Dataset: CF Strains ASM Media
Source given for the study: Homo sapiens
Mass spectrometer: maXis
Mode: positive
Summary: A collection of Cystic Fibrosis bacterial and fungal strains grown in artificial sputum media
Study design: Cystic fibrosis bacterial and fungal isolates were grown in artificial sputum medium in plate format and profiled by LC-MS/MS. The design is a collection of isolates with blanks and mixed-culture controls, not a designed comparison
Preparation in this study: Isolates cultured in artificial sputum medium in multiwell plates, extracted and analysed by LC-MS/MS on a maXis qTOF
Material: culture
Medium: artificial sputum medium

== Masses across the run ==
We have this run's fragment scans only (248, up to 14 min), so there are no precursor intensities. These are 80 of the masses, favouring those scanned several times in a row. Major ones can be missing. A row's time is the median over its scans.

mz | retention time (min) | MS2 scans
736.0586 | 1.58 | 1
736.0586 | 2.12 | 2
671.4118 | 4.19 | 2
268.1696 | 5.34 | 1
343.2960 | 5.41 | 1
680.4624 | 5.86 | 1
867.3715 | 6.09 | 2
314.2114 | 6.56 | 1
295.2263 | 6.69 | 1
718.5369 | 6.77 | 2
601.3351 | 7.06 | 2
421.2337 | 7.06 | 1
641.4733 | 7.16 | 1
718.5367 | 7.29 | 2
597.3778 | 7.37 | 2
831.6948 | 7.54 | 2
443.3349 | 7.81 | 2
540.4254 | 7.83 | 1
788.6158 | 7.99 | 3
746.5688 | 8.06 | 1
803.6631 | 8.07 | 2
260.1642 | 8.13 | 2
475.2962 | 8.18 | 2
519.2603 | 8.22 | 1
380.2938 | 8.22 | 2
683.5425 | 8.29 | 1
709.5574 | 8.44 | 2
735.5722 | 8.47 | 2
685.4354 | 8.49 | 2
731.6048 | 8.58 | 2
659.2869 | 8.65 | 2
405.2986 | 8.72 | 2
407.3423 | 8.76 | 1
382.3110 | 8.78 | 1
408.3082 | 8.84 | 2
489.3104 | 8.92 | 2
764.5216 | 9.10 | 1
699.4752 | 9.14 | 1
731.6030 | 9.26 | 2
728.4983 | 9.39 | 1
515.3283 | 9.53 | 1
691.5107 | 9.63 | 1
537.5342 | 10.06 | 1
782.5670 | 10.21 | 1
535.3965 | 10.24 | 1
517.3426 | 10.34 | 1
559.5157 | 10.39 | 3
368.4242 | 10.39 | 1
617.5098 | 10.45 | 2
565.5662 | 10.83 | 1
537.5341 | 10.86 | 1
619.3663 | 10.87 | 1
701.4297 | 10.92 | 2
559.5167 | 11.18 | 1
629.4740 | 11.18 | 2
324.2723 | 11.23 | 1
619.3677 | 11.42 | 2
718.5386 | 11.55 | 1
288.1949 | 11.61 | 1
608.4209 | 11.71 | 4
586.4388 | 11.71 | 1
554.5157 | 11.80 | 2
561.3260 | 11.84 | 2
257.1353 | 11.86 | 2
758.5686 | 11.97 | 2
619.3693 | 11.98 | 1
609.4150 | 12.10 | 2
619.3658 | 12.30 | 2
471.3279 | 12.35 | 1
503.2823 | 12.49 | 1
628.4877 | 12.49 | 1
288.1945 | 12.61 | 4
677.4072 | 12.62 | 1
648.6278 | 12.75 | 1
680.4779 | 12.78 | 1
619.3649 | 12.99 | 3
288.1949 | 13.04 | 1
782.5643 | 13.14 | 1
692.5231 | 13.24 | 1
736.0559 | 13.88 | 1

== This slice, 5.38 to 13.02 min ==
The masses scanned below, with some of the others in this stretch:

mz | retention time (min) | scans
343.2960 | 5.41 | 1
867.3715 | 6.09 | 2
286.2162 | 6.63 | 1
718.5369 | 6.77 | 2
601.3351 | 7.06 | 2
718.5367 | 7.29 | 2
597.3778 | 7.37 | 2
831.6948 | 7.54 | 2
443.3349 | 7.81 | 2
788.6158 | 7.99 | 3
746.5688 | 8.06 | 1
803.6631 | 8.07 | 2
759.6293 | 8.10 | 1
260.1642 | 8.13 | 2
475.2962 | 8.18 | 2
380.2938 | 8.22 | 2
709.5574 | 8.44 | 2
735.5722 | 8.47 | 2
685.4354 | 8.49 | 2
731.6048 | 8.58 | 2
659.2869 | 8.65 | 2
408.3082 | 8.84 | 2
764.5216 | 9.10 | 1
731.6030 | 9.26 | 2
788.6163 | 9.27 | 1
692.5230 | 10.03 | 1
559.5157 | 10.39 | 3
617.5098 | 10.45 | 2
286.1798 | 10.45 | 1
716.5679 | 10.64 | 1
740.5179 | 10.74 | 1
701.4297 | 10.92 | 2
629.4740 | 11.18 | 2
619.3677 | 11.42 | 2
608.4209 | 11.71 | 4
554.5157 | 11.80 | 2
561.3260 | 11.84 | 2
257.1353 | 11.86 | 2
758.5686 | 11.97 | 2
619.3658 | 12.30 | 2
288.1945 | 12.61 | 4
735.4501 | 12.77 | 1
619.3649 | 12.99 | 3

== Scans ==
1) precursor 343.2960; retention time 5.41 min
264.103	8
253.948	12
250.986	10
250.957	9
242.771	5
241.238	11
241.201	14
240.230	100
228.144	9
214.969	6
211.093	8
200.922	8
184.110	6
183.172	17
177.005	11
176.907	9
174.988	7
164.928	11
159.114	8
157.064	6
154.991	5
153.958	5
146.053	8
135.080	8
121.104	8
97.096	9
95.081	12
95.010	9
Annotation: Composition C19H39N2O3+; not identified further. Class: Carboxylic acids and derivatives.
Annotated peaks:
  135.080 = C9H11O+
  159.114 = C7H15N2O2+
  240.230 = C15H30NO+

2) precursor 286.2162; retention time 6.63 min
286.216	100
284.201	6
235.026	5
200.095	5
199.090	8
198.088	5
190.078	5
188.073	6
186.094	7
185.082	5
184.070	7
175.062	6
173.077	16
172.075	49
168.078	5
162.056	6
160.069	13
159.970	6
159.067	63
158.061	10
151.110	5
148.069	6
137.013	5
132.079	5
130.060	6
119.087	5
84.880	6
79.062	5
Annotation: Likely formula C19H27NO ([M+H]+, ion C19H28NO+). Class: Quinolines and derivatives.
Annotated peaks:
  119.087 = C9H11+
  158.061 = C10H8NO+
  172.075 = C11H10NO+
  286.216 = C19H28NO+ (precursor)
Ranked candidates for C19H27NO [M+H]+:
  53% 2-Decyl-1H-quinolin-4-one, CCCCCCCCCCc1cc(=O)c2ccccc2[nH]1
  47% not listed

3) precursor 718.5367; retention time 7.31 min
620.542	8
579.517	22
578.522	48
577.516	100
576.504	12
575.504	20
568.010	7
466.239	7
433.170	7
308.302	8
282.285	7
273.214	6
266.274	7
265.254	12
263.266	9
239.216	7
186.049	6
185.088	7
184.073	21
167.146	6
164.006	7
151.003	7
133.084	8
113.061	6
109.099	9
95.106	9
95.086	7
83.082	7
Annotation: Composition C39H77NO8P+; not identified further. Class: Glycerophospholipids.
Annotated peaks:
  95.086 = C7H11+
  113.061 = C6H9O2+
  184.073 = C5H15NO4P+
  265.254 = C18H33O+
  575.504 = C37H67O4+
  577.516 = C37H69O4+

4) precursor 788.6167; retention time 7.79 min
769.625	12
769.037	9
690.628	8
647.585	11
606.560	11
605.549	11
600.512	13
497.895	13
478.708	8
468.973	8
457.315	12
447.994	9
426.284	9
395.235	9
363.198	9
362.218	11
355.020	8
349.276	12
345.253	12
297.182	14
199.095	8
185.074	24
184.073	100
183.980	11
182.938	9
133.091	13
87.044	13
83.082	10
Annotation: Level 3: PC 36:1 | C44H86NO8P | [M+H]+.
Annotated peaks:
  87.044 = C4H7O2+
  184.073 = C5H15NO4P+
  297.182 = C13H30O5P+
  345.253 = C19H38O3P+
  349.276 = C22H37O3+
  600.512 = C35H71NO4P+
  605.549 = C39H73O4+

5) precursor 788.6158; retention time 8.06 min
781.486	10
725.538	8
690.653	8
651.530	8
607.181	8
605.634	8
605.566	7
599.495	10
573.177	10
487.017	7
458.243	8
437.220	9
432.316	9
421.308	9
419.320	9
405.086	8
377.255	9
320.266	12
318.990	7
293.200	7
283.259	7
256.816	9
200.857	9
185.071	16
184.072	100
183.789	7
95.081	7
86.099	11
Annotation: Fragments are those of a phosphatidylcholine. Mass fits PC 36:1, C44H86NO8P, as [M+H]+.
Annotated peaks:
  184.072 = C5H15NO4P+

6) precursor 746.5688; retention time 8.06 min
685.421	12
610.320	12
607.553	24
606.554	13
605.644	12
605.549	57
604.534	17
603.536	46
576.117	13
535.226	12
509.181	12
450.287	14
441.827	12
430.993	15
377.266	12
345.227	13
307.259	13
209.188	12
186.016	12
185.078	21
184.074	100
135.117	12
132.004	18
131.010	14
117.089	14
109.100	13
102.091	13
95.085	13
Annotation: Composition C41H81NO8P+; not identified further. Class: Glycerophospholipids.
Annotated peaks:
  95.085 = C7H11+
  102.091 = C5H12NO+
  109.100 = C8H13+
  131.010 = CH8O5P+
  135.117 = C10H15+
  184.074 = C5H15NO4P+
  186.016 = C3H9NO6P+
  209.188 = C14H25O+
  377.266 = C23H37O4+
  603.536 = C39H71O4+
  605.549 = C39H73O4+

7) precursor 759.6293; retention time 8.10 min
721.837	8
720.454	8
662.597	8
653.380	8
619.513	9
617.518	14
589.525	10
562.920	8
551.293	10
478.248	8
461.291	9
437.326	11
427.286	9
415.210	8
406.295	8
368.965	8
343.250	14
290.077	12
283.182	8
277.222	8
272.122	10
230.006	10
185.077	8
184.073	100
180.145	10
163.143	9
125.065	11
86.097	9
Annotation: Fragments with one fitting formula: 163.143 C7H19N2O2+, 86.097 C5H12N+. No formula scored well. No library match.

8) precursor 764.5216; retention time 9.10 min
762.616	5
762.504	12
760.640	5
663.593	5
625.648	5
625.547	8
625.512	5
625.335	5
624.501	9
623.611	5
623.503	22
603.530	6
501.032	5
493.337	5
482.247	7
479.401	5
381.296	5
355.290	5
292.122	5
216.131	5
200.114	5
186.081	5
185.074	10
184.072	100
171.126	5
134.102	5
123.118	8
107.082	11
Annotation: Composition C43H75NO8P+; not identified further. Class: Glycerophospholipids.
Annotated peaks:
  123.118 = C9H15+
  184.072 = C5H15NO4P+
  623.503 = C41H67O4+

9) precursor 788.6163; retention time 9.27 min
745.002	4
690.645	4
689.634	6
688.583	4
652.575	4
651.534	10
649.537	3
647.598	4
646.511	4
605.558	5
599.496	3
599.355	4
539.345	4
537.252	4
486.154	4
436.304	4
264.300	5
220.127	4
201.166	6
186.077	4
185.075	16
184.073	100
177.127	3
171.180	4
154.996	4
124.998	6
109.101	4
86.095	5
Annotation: Likely formula C44H86NO8P ([M+H]+, ion C44H87NO8P+). Class: Glycerophospholipids.
Annotated peaks:
  184.073 = C5H15NO4P+

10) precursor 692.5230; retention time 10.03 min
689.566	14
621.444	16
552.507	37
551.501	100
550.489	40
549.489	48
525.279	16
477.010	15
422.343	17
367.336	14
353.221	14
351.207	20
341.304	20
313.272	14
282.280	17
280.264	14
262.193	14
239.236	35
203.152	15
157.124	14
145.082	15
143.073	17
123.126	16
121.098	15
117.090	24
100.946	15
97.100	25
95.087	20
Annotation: Level 3: PE 32:0 | C37H74NO8P | [M+H]+.
Annotated peaks:
  97.100 = C7H13+
  117.090 = C6H13O2+
  239.236 = C16H31O+
  280.264 = C18H34NO+
  282.280 = C18H36NO+
  313.272 = C19H37O3+
  341.304 = C21H41O3+
  351.207 = C20H32O3P+
  353.221 = C20H34O3P+
  367.336 = C27H43+
  422.343 = C22H49NO4P+
  549.489 = C35H65O4+
  551.501 = C35H67O4+
  621.444 = C33H66O8P+ (C4H9N lost)

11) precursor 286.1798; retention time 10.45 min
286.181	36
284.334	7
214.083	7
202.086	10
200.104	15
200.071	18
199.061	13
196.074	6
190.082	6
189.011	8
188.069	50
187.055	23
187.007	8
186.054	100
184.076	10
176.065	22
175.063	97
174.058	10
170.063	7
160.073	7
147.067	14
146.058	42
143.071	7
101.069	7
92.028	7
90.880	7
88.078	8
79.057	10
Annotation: Likely formula C18H23NO2 ([M+H]+, ion C18H24NO2+). Class: Quinolines and derivatives.
Annotated peaks:
  184.076 = C12H10NO+
  186.054 = C11H8NO2+
  188.069 = C11H10NO2+ (C7H14 lost)
  200.071 = C12H10NO2+ (C6H14 lost)
  202.086 = C12H12NO2+ (C6H12 lost)
  286.181 = C18H24NO2+ (precursor)

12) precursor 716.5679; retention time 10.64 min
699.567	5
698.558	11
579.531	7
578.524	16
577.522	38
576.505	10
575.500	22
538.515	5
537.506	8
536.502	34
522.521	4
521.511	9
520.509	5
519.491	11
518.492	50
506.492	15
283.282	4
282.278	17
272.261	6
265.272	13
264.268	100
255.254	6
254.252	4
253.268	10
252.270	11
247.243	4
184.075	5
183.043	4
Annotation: Likely formula C40H77NO9 ([M+H]+, ion C40H78NO9+). Class: Sphingolipids.
Annotated peaks:
  183.043 = C12H7O2+
  184.075 = C12H10NO+
  247.243 = C18H31+
  252.270 = C17H34N+
  264.268 = C18H34N+
  282.278 = C18H36NO+
  506.492 = C33H64NO2+
  518.492 = C34H64NO2+
  519.491 = C38H63+
  520.509 = C34H66NO2+
  521.511 = C38H65+
  522.521 = C34H68NO2+
  536.502 = C34H66NO3+
  575.500 = C37H67O4+
  577.522 = C37H69O4+
  579.531 = C37H71O4+
  698.558 = C40H76NO8+ (H2O lost)

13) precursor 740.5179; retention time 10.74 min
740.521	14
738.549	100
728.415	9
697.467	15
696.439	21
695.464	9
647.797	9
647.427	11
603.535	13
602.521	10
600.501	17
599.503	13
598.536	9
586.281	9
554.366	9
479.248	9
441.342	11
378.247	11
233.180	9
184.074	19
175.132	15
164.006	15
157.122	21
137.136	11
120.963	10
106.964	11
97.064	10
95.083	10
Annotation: Tentative composition C41H75NO8P+. This scan alone may not settle the call.

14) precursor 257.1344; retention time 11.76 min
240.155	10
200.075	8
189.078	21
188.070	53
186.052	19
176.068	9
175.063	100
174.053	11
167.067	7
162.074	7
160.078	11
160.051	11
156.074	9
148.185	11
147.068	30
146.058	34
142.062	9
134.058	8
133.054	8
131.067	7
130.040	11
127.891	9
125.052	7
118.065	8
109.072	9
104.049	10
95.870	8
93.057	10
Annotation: No formula scored well. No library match.

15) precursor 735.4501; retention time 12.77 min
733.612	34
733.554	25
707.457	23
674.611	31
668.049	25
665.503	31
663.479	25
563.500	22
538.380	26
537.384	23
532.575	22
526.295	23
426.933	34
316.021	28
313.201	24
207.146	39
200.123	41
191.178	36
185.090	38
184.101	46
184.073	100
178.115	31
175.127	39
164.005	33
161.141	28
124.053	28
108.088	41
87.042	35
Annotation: Mass differences fit CO to 707.457. Fragments with one fitting formula: 161.141 C6H17N4O+. No formula scored well. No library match.

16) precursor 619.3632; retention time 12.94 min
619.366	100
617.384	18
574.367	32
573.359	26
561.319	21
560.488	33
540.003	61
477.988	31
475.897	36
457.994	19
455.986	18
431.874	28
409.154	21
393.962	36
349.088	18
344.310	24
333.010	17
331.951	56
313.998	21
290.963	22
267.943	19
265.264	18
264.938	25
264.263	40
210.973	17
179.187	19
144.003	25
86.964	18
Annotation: Mass differences fit CH2O2 to 573.359. No formula scored well. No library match.

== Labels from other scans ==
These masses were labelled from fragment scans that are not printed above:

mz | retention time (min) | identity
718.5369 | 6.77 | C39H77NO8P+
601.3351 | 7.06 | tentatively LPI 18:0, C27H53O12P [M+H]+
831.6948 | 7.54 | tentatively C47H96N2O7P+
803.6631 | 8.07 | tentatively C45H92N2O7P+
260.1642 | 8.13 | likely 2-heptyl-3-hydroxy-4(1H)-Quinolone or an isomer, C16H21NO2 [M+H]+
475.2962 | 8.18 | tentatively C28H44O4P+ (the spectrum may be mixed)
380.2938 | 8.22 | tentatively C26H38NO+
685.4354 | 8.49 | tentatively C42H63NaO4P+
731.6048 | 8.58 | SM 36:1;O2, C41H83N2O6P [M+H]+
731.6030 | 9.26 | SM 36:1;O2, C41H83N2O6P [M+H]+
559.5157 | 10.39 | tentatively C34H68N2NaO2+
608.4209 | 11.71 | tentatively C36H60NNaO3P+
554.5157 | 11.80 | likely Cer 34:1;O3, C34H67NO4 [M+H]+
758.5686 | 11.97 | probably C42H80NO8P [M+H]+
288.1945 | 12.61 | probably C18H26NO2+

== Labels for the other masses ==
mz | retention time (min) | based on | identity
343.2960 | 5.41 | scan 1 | C19H39N2O3+
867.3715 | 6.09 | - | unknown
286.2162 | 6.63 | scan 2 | probably C19H27NO [M+H]+
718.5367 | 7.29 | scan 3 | C39H77NO8P+
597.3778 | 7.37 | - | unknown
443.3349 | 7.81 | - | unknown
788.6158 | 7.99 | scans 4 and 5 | PC 36:1, C44H86NO8P [M+H]+
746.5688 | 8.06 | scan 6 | C41H81NO8P+
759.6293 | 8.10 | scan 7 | unknown
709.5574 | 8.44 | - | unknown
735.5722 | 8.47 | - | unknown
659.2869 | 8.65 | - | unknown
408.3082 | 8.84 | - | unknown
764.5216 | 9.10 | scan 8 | C43H75NO8P+
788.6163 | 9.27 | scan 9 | probably C44H86NO8P [M+H]+
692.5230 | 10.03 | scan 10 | PE 32:0, C37H74NO8P [M+H]+
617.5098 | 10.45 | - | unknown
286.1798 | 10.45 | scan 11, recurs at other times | probably C18H23NO2 [M+H]+ (perhaps background, or a peak's tail)
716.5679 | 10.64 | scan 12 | probably C40H77NO9 [M+H]+
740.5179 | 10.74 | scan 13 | tentatively C41H75NO8P+
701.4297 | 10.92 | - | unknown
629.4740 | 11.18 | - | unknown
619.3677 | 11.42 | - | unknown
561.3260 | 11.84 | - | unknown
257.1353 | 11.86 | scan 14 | unknown
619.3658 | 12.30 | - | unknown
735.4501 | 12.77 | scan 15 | unknown
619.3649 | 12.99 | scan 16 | unknown